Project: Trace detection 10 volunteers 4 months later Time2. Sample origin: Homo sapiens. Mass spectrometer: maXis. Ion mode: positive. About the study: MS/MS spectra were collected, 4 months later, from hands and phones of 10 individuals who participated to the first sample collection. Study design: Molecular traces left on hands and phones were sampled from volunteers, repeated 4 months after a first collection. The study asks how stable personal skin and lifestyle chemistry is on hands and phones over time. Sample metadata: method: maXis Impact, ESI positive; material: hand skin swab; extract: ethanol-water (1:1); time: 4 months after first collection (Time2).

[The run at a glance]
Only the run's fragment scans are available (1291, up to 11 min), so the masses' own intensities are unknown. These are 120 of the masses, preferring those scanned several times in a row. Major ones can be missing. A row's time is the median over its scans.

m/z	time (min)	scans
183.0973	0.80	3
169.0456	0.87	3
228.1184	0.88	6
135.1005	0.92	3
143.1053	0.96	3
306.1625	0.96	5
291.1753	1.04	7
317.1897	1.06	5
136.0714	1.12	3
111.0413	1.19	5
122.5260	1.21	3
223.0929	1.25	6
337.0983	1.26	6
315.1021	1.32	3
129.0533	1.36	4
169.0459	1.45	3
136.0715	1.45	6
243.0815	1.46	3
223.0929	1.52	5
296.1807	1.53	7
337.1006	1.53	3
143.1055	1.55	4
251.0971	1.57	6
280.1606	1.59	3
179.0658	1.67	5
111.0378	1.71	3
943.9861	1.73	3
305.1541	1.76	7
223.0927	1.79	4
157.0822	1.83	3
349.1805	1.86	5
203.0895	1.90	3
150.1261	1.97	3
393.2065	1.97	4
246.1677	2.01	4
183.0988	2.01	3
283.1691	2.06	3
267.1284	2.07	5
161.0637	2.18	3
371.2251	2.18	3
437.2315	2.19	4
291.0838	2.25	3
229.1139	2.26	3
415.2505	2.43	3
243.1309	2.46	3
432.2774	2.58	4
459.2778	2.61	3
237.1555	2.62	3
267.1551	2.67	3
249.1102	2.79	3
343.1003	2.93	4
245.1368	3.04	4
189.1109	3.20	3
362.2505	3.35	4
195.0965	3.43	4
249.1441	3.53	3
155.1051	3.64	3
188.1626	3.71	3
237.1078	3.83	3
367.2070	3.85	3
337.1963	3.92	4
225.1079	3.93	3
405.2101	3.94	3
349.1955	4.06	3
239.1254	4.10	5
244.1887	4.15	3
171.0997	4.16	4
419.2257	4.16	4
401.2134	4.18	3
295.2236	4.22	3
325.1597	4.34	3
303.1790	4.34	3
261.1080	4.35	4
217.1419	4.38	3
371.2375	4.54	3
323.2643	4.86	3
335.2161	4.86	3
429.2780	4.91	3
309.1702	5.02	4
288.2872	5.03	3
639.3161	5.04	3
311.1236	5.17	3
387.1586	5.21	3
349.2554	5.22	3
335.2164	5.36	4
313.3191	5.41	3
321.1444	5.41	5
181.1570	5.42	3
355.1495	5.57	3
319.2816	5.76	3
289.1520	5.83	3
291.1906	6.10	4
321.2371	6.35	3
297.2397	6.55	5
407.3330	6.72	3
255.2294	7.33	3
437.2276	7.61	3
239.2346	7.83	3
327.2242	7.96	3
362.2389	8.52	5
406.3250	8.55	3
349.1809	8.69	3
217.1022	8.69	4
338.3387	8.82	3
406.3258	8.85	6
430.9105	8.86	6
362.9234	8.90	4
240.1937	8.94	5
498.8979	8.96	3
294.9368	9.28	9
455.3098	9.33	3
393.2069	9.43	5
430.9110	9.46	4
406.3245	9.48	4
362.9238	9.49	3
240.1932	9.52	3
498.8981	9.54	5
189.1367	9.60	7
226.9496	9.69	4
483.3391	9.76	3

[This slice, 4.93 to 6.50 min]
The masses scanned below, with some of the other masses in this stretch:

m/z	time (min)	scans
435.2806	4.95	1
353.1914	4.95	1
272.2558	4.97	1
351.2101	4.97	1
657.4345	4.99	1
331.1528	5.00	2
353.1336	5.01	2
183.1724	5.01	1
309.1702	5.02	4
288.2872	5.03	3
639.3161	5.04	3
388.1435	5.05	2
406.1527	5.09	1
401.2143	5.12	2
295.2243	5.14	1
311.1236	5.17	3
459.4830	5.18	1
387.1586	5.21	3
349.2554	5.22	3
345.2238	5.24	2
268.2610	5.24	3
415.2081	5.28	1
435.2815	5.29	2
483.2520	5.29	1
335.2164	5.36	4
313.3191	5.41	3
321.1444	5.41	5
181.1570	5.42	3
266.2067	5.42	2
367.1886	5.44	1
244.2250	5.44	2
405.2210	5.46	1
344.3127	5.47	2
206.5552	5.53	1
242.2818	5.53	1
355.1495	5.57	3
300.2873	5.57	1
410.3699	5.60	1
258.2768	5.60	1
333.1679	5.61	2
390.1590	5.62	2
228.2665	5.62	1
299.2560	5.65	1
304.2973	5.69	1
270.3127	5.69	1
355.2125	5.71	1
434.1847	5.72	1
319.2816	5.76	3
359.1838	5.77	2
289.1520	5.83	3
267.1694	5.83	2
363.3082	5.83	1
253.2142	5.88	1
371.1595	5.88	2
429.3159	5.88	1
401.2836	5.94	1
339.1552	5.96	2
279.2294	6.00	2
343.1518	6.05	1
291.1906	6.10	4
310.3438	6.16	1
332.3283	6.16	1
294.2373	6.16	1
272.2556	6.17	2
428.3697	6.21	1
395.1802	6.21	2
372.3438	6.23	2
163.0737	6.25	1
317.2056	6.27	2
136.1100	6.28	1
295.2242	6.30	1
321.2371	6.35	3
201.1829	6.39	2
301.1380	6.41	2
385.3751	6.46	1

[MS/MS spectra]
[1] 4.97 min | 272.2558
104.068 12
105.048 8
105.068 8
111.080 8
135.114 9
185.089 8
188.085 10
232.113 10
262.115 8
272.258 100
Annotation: Tentative composition C16H34NO2+. A better scan would help confirm this.

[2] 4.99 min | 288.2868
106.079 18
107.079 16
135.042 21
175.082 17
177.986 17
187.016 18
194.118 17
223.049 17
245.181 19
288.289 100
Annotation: Tentative composition C17H38NO2+. A better scan would help confirm this. Some main peaks are unassigned, so the spectrum may be mixed.

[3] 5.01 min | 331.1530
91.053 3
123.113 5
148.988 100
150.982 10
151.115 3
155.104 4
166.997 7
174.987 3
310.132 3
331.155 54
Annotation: Tentative composition C14H28NaO5S+.
Fragment ions:
  331.155 precursor
  155.104 C7H16NaO2+
  148.988 C2H6NaO4S+
Candidates for C14H28O5S [M+Na]+, with the chance of each:
  2-dodecanoyloxyethanesulfonic acid, CCCCCCCCCCCC(=O)OCCS(=O)(=O)O 0.38
  other 0.62

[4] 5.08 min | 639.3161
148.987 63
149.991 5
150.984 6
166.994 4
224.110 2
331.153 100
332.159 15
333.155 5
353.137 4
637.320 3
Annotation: The ion is C28H56NaO10S2+. A better scan would help confirm this.
Fragment ions:
  148.987 C2H6NaO4S+

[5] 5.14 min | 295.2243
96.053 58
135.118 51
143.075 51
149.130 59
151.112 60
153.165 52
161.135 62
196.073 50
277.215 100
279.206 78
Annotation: Tentative composition C18H31O3+. Some main peaks are unassigned, so the spectrum may be mixed.

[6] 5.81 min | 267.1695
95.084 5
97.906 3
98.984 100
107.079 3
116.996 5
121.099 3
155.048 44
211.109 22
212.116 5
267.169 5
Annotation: Likely Tributyl phosphate, CCCCOP(=O)(OCCCC)OCCCC (C12H27O4P, [M+H]+). Likely class: Organic phosphoric acids and derivatives.
Fragment ions:
  267.169 precursor
  211.109 C8H20O4P+
  155.048 C4H12O4P+
  98.984 H4O4P+
  95.084 C7H11+
Candidates for C12H27O4P [M+H]+, with the chance of each:
  Tributyl phosphate, CCCCOP(=O)(OCCCC)OCCCC 0.88
  other 0.12

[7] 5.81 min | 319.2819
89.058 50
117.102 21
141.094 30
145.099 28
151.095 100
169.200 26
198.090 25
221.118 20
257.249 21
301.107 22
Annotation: The ion is C18H39O4+. A better scan would help confirm this. Some main peaks are unassigned, so the spectrum may be mixed.

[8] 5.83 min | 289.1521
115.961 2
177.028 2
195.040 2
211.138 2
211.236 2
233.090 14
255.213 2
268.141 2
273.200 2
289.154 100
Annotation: Appears at about the same time as scan 6, and the two masses fit one molecule, C12H27O4P, as [M+H]+ there and [M+Na]+ here. Without that clue: [M+Na]+ of C12H27O4P; a weak lead is Triisobutyl phosphate, CC(C)COP(=O)(OCC(C)C)OCC(C)C or something close to it. Likely class: Organic phosphoric acids and derivatives.
Fragment ions:
  289.154 precursor
  233.090 C8H19NaO4P+
  177.028 C4H11NaO4P+
Candidates for C12H27O4P [M+Na]+, with the chance of each:
  Triisobutyl phosphate, CC(C)COP(=O)(OCC(C)C)OCC(C)C 0.45
  butan-2-yl bis(2-methylpropyl) phosphate, CCC(C)OP(=O)(OCC(C)C)OCC(C)C 0.07
  other 0.48

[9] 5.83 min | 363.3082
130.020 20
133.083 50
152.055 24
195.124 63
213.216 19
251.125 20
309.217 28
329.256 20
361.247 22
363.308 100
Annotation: The ion is C20H43O5+. A better scan would help confirm this. Some main peaks are unassigned, so the spectrum may be mixed.

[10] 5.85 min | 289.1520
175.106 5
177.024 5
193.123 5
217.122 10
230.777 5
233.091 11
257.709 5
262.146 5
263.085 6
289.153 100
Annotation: Elutes with scan 6, and together they fit one molecule, C12H27O4P, as [M+H]+ there and [M+Na]+ here. The ion is then C12H27NaO4P+.

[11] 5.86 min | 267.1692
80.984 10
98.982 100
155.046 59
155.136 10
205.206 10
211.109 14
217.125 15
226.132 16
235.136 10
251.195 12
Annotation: Ion C12H28O4P+, likely [M+H]+ of C12H27O4P; structure open. A better scan would help confirm this.
Fragment ions:
  211.109 C8H20O4P+
  155.046 C4H12O4P+
  98.982 H4O4P+
Candidates for C12H27O4P [M+H]+, with the chance of each:
  Tributyl phosphate, CCCCOP(=O)(OCCCC)OCCCC 0.45
  Triisobutyl phosphate, CC(C)COP(=O)(OCC(C)C)OCC(C)C 0.05
  other 0.50

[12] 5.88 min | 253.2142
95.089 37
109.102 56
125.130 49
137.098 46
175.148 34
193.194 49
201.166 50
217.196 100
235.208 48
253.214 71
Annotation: Tentative composition C16H29O2+. Some main peaks are unassigned, so the spectrum may be mixed.

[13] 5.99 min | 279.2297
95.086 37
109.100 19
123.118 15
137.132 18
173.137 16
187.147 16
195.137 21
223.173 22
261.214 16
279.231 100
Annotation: Tentative composition C18H31O2+.

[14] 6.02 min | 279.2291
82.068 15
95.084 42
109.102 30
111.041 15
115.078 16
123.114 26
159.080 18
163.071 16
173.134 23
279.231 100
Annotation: Tentative composition C18H31O2+. A better scan would help confirm this. Some main peaks are unassigned, so the spectrum may be mixed.

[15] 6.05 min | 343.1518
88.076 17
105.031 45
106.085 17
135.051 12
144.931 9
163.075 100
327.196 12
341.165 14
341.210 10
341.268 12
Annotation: Tentatively Di(propylene glycol) dibenzoate, CC(COCC(C)OC(=O)c1ccccc1)OC(=O)c1ccccc1 (C20H22O5, [M+H]+). Some main peaks are unassigned, so the spectrum may be mixed.

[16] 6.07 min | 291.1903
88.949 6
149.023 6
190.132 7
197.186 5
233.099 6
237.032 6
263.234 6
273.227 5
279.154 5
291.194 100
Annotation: Tentative composition C16H28NaO3+. This ion alone may not settle the call.

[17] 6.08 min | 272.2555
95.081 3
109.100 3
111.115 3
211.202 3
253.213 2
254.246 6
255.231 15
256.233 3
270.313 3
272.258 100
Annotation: [M+H]+ of C16H33NO2; probably Myristoyl Ethanolamide, CCCCCCCCCCCCCC(=O)NCCO or a near isomer.
Fragment ions:
  272.258 precursor
  255.231 C16H31O2+
  254.246 C16H32NO+
  111.115 C8H15+
  109.100 C8H13+
Candidates for C16H33NO2 [M+H]+, with the chance of each:
  Myristoyl Ethanolamide, CCCCCCCCCCCCCC(=O)NCCO 0.43
  other 0.57

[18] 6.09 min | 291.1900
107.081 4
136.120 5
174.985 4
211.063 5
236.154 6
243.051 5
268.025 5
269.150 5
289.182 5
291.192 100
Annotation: Tentative composition C16H28NaO3+. This ion alone may not settle the call.

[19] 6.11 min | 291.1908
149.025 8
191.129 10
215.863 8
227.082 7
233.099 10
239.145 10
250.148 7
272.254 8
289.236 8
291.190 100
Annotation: Tentative composition C16H28NaO3+. This ion alone may not settle the call.

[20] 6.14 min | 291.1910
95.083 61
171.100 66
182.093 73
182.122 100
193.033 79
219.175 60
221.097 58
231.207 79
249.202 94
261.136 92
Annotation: Tentative composition C16H28NaO3+. This ion alone may not settle the call.

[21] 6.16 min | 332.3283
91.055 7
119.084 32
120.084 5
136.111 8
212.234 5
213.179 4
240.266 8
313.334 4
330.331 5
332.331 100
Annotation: [M]+ of C23H42N; a weak lead is dodecyl-[(4-ethylphenyl)methyl]-dimethylazanium, CCCCCCCCCCCC[N+](C)(C)Cc1ccc(CC)cc1 or something close to it. Likely class: Benzene and substituted derivatives. A better scan would help confirm this.
Fragment ions:
  332.331 precursor
  240.266 C16H34N+
  136.111 C9H14N+
  119.084 C9H11+
  91.055 C7H7+

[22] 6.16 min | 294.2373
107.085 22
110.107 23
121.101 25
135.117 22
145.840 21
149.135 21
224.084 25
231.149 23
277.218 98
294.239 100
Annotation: Comes out with scan 17, and the two masses fit one molecule, C16H33NO2, as [M+H]+ there and [M+Na]+ here. So this ion is probably C16H33NNaO2+.

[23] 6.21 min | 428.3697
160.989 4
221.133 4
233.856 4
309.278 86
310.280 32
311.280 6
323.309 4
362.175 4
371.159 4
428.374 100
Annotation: The ion is C25H50NO4+. A better scan would help confirm this.
Fragment ions:
  428.374 precursor
  309.278 C20H37O2+
Candidates for C25H50NO4 [M]+, with the chance of each:
  CCCCCCCCC=CCCCCCCCC(=O)OCC[N+](C)(CCO)CCO 0.16
  other 0.84

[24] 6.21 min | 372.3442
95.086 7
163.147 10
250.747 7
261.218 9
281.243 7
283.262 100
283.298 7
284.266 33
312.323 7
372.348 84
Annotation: Tentative composition C22H46NO3+. A better scan would help confirm this.
Fragment ions:
  372.348 precursor
  312.323 C20H42NO+
  283.298 C19H39O+
  283.262 C18H35O2+
  163.147 C12H19+
  95.086 C7H11+

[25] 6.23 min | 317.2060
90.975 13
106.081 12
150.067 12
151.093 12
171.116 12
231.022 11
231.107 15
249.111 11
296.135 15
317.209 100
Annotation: The ion is C18H30NaO3+. This ion alone may not settle the call. Some main peaks are unassigned, so the spectrum may be mixed.

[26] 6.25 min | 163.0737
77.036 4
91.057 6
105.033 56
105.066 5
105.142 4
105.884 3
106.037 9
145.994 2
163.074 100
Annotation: Tentative composition C10H11O2+. A better scan would help confirm this.
Fragment ions:
  163.074 precursor
  105.033 C7H5O+
Candidates for C10H10O2 [M+H]+, with the chance of each:
  Benzoylacetone, CC(=O)CC(=O)c1ccccc1 0.36
  Allyl benzoate, C=CCOC(=O)c1ccccc1 0.10
  other 0.54

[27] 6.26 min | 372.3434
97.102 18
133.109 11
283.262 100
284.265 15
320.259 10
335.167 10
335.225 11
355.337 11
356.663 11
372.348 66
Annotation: Tentative composition C22H46NO3+. A better scan would help confirm this.
Fragment ions:
  372.348 precursor
  283.262 C18H35O2+
  97.102 C7H13+

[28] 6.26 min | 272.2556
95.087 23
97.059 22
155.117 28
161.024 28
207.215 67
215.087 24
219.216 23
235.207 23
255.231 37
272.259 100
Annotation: Tentative composition C16H34NO2+. A better scan would help confirm this. Some main peaks are unassigned, so the spectrum may be mixed.

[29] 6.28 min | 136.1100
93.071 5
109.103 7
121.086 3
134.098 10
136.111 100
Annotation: Tentative composition C9H14N+. A better scan would help confirm this.

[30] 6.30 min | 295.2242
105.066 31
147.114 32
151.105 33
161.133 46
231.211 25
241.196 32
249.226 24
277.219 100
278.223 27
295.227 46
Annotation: Tentative composition C18H31O3+. A better scan would help confirm this. Some main peaks are unassigned, so the spectrum may be mixed.

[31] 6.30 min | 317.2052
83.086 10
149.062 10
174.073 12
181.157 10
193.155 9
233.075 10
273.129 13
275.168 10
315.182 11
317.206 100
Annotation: Tentative composition C18H30NaO3+. This ion alone may not settle the call.

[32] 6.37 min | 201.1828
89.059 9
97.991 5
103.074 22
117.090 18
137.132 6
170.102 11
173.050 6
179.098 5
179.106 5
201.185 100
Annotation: Tentative composition C12H25O2+. A better scan would help confirm this.

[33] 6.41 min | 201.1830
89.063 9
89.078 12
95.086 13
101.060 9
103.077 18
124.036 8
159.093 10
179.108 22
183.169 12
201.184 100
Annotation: Tentative composition C12H25O2+.

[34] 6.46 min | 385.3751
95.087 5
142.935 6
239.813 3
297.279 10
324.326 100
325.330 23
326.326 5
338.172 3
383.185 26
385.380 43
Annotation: Tentative composition C23H49N2O2+. A better scan would help confirm this.
Fragment ions:
  385.380 precursor
  324.326 C21H42NO+
  297.279 C19H37O2+
  95.087 C7H11+
Candidates for C23H48N2O2 [M+H]+, with the chance of each:
  N,N-dimethyl-3-(octadecanoylamino)propan-1-amine oxide, CCCCCCCCCCCCCCCCCC(=O)NCCC[N+](C)(C)[O-] 0.42
  CC(C)CCCCCCCCCCCCCCC(=O)NCCC[N+](C)(C)[O-] 0.04
  other 0.54

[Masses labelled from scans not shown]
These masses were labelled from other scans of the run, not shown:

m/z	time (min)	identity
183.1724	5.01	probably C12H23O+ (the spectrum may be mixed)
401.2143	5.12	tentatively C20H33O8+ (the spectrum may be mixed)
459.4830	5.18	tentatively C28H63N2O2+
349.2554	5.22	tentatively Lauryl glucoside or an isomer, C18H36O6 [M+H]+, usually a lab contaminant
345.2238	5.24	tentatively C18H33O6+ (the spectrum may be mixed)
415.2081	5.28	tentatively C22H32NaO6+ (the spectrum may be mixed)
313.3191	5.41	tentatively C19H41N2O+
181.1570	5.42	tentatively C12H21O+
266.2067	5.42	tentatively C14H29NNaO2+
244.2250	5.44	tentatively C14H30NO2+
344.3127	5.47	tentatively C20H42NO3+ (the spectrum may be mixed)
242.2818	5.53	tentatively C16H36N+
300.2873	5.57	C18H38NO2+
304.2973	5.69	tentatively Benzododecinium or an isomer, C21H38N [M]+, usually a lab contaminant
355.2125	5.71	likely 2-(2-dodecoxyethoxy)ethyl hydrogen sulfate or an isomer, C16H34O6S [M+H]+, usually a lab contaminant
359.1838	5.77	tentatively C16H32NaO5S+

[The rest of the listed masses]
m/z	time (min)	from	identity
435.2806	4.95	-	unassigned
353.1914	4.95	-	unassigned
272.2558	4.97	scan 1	tentatively C16H34NO2+
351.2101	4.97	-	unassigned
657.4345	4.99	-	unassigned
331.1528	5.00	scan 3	tentatively C14H28NaO5S+
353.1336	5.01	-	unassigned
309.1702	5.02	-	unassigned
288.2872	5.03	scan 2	tentatively C17H38NO2+ (the spectrum may be mixed)
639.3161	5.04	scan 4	probably C28H56NaO10S2+
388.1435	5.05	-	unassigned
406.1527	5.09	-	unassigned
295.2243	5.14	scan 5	tentatively C18H31O3+ (the spectrum may be mixed)
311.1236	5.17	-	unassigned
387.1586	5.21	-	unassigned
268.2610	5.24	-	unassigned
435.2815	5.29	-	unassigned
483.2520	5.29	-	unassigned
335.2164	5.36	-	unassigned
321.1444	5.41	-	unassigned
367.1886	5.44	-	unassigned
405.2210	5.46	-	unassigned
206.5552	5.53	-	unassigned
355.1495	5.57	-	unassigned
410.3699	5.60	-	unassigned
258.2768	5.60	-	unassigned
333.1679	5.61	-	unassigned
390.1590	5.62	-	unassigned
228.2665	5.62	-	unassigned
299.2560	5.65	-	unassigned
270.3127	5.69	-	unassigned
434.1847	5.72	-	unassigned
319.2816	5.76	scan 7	probably C18H39O4+ (the spectrum may be mixed)
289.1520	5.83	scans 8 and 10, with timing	tentatively Triisobutyl phosphate or an isomer, C12H27O4P [M+Na]+, usually a lab contaminant, though it may just be [M+Na]+ of the molecule that gives 267.1694 (likely Tributyl phosphate), usually a lab contaminant
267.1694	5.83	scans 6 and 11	likely Tributyl phosphate, C12H27O4P [M+H]+, usually a lab contaminant
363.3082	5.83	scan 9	probably C20H43O5+ (the spectrum may be mixed)
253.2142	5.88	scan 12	tentatively C16H29O2+ (the spectrum may be mixed)
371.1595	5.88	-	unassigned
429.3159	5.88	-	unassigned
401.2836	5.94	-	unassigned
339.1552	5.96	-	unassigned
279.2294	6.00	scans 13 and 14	tentatively C18H31O2+
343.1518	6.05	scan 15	tentatively Di(propylene glycol) dibenzoate, C20H22O5 [M+H]+ (the spectrum may be mixed), usually a lab contaminant
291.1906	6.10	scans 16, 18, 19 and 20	tentatively C16H28NaO3+
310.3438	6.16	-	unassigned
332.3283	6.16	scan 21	tentatively dodecyl-[(4-ethylphenyl)methyl]-dimethylazanium or an isomer, C23H42N [M]+, usually a lab contaminant
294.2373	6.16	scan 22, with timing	probably [M+Na]+ of the molecule that gives 272.2556 (likely Myristoyl Ethanolamide or an isomer)
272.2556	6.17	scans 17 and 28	likely Myristoyl Ethanolamide or an isomer, C16H33NO2 [M+H]+
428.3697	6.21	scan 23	probably C25H50NO4+
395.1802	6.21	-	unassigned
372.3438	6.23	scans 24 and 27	tentatively C22H46NO3+
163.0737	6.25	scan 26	tentatively C10H11O2+
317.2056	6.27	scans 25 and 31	probably C18H30NaO3+ (the spectrum may be mixed)
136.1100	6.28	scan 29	tentatively C9H14N+
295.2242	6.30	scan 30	tentatively C18H31O3+ (the spectrum may be mixed)
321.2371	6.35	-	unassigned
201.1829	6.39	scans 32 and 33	tentatively C12H25O2+
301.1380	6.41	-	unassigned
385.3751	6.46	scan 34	tentatively C23H49N2O2+

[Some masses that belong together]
- At 6.17 min, 2 masses probably come from one molecule, likely Myristoyl Ethanolamide or an isomer (C16H33NO2): 272.2556 [M+H]+ and 294.2373 [M+Na]+.